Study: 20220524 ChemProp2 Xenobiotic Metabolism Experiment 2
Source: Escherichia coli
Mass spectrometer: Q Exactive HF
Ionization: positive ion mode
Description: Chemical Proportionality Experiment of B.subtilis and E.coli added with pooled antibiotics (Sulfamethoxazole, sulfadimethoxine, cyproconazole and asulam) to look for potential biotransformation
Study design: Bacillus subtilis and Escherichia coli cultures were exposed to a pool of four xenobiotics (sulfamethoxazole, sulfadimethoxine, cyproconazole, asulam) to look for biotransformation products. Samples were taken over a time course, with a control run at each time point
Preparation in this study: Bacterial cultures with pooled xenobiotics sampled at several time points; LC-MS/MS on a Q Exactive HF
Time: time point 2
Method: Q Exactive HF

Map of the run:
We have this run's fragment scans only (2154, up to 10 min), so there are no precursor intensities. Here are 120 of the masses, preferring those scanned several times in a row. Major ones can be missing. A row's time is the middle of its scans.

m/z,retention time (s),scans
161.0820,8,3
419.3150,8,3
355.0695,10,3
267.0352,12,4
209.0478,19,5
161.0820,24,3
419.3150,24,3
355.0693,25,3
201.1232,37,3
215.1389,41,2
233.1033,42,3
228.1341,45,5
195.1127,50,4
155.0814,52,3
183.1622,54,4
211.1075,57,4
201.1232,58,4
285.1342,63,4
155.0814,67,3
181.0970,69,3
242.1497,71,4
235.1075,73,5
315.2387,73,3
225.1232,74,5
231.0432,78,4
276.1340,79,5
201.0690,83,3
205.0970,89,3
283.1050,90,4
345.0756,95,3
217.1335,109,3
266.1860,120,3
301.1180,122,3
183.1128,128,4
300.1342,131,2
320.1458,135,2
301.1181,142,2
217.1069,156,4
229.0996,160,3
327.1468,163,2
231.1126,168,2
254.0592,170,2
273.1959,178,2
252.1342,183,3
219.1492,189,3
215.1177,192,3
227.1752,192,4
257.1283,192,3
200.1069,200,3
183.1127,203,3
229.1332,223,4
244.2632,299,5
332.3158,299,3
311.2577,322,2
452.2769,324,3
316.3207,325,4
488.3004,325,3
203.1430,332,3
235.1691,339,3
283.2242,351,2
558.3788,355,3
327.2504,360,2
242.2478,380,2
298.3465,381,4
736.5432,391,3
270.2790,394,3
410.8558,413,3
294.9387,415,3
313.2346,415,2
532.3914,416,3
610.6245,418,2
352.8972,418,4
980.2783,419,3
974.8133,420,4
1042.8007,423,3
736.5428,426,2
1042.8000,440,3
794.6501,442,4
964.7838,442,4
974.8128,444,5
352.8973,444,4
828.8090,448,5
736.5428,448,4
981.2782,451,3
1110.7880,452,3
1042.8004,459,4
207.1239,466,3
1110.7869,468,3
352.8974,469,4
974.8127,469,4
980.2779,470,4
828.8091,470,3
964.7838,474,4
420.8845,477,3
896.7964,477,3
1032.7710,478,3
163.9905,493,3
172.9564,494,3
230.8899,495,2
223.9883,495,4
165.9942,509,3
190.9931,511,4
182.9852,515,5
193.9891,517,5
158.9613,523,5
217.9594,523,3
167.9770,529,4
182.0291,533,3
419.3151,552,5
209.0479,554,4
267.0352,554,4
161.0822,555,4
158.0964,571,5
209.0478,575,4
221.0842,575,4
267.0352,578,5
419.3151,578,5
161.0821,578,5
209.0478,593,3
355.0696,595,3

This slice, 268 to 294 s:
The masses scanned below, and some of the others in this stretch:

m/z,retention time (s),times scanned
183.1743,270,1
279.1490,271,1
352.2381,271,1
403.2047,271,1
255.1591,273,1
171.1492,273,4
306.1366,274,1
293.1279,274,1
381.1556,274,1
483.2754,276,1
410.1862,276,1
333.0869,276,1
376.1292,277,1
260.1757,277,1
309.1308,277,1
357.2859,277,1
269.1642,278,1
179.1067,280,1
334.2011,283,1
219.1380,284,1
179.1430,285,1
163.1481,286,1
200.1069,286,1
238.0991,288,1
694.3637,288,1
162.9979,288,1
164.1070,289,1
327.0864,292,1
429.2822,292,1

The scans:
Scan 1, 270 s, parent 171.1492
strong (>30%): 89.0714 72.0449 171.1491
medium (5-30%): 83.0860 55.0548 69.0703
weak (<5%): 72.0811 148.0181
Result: Ion C9H19N2O+, likely [M+H]+ of C9H18N2O; structure open.
Peaks:
  55.0548: C4H7+
  69.0703: C5H9+
  72.0449: C3H6NO+
  83.0860: C6H11+
  89.0714: C3H9N2O+
  171.1491: precursor
Candidates for C9H18N2O [M+H]+, with the chance of each:
  3-Cyclohexyl-1,1-dimethylurea, CN(C)C(=O)NC1CCCCC1 (0.28)
  not listed (0.72)

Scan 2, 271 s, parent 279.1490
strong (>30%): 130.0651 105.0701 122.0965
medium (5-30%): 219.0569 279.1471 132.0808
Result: Ion formula C18H19N2O+; adduct and structure open.
Peaks:
  105.0701: C8H9+
  122.0965: C8H12N+
  130.0651: C9H8N+
  132.0808: C9H10N+
  279.1471: precursor

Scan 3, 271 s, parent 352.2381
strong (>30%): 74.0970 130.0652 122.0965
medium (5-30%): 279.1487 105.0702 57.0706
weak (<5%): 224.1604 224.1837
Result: By mass alone: 130.0652 C9H8N+, 122.0965 C8H12N+, 105.0702 C8H9+.

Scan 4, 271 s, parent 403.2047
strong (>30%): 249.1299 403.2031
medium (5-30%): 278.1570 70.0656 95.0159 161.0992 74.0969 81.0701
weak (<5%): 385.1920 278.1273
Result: By mass alone: 81.0701 C6H9+, 74.0969 C4H12N+, 70.0656 C4H8N+.

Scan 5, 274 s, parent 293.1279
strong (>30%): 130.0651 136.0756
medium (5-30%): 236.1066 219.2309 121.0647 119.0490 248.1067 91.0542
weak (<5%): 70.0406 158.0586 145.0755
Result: Best ion formula, uncertain: C18H17N2O2+. Possibly formed in the source.
Peaks:
  91.0542: C7H7+
  119.0490: C8H7O+
  121.0647: C8H9O+
  130.0651: C9H8N+
  136.0756: C8H10NO+
  236.1066: C16H14NO+
  248.1067: C17H14NO+

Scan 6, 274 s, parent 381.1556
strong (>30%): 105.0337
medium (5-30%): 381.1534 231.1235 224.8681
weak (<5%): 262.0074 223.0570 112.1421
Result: Best ion formula, uncertain: C20H21N4O4+.
Peaks:
  105.0337: C7H5O+
  231.1235: C12H15N4O+
  381.1534: precursor
Candidates for C20H22N4O5 [M+H-H2O]+, with the chance of each:
  O=C(NN=CC(CC(O)C(O)CO)=NNC(=O)c1ccccc1)c1ccccc1 (0.12)
  not listed (0.88)

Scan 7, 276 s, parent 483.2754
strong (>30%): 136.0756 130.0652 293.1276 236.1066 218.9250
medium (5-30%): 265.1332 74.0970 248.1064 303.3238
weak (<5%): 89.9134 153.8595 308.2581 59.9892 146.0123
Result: By mass alone: 136.0756 C8H10NO+, 130.0652 C9H8N+.

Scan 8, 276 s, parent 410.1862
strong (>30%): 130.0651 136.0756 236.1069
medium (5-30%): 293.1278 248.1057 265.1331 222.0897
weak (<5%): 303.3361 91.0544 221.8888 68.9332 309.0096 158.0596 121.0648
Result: Ion C26H24N3O2+, likely [M+H]+ of C26H23N3O2; structure open. Likely class: Indoles and derivatives.
Peaks:
  130.0651: C9H8N+
  136.0756: C8H10NO+
  236.1069: C16H14NO+
  265.1331: C17H17N2O+
  293.1278: C18H17N2O2+
Candidates for C26H23N3O2 [M+H]+, with the chance of each:
  O=C(Cc1c[nH]c2ccccc12)NCC(c1ccc(O)cc1)c1c[nH]c2ccccc12 (in silico) (0.14)
  not listed (0.86)

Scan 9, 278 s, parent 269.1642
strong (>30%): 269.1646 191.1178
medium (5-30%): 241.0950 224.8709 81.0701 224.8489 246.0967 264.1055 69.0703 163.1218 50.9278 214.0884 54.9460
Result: Ion C17H21N2O+, likely [M+H]+ of C17H20N2O; structure open. A better scan would help confirm this.
Peaks:
  69.0703: C5H9+
  81.0701: C6H9+
  191.1178: C11H15N2O+
  269.1646: precursor

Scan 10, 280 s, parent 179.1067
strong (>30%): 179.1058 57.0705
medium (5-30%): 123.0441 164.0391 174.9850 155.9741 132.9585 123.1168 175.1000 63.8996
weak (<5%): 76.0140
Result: [M+H]+ of C11H14O2; best candidate, uncertain: 4-tert-Butylbenzoic acid, CC(C)(C)c1ccc(C(=O)O)cc1. A better scan would help confirm this.
Peaks:
  57.0705: C4H9+
  123.0441: C7H7O2+
  123.1168: C9H15+
  179.1058: precursor
Candidates for C11H14O2 [M+H]+, with the chance of each:
  4-tert-Butylbenzoic acid, CC(C)(C)c1ccc(C(=O)O)cc1 (0.57)
  not listed (0.43)

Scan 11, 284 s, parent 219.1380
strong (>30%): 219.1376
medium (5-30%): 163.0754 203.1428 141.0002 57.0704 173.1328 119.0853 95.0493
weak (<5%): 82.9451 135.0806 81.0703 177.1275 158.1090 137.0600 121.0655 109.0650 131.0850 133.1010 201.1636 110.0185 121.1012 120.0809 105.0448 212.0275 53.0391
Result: Formula candidates: C14H19O2+, score 0.82. If C14H19O2+: assigned product ions: 177.1275 C12H17O+, 173.1328 C13H17+, 163.0754 C10H11O2+, 137.0600 C8H9O2+, 135.0806 C9H11O+, 133.1010 C10H13+, 131.0850 C10H11+, 121.1012 C9H13+, 121.0655 C8H9O+, 119.0853 C9H11+, 109.0650 C7H9O+, 95.0493 C6H7O+, 81.0703 C6H9+, 57.0704 C4H9+, 53.0391 C4H5+. Mass differences fit C2H2O to 177.1275, CH2O2 to 173.1328, C4H8 to 163.0754.

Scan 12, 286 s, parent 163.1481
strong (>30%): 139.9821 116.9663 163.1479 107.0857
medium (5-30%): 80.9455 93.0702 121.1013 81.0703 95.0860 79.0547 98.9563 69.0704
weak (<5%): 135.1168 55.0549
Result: Ion formula C12H19+; adduct and structure open. Much of the strong signal is not assigned to this ion.

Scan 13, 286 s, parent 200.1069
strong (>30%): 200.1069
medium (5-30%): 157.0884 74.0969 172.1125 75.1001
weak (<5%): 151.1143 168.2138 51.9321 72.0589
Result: Ion C13H14NO+, likely [M+H]+ of C13H13NO; structure open.

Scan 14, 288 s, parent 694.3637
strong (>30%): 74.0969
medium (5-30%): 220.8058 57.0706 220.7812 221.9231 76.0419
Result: Formula candidates: C32H56NO15+, score 0.13. By mass alone: 74.0969 C4H12N+.

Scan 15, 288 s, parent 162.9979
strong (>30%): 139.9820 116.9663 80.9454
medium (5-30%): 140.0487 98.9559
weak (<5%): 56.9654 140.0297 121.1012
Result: Reads as inorganic or metal-containing ion.

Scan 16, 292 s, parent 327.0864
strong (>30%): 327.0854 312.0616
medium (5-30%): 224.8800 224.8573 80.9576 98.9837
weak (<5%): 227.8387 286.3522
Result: Ion C18H15O6+, likely [M+H]+ of C18H14O6; structure open.

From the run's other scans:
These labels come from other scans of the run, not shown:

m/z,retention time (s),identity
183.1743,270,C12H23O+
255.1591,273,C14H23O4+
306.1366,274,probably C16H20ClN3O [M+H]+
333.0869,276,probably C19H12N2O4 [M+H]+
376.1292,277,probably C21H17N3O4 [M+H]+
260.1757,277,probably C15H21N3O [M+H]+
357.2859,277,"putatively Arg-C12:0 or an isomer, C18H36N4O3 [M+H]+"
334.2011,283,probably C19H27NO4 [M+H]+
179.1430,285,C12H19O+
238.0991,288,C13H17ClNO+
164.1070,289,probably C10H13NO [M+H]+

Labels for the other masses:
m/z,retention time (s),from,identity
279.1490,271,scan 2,C18H19N2O+
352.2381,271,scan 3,unlabelled
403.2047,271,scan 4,unlabelled
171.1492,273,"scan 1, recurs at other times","probably C9H18N2O [M+H]+ (perhaps background, or a peak's tail)"
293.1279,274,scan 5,tentatively C18H17N2O2+
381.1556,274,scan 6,tentatively C20H21N4O4+
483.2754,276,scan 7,unlabelled
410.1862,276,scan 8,probably C26H23N3O2 [M+H]+
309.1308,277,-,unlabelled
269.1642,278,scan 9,probably C17H20N2O [M+H]+
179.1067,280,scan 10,"tentatively 4-tert-Butylbenzoic acid, C11H14O2 [M+H]+"
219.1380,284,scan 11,unlabelled
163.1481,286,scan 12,probably C12H19+ (the spectrum may be mixed)
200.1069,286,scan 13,probably C13H13NO [M+H]+
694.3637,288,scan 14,unlabelled
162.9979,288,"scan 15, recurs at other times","probably an inorganic or metal-containing ion (perhaps background, or a peak's tail)"
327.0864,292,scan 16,probably C18H14O6 [M+H]+
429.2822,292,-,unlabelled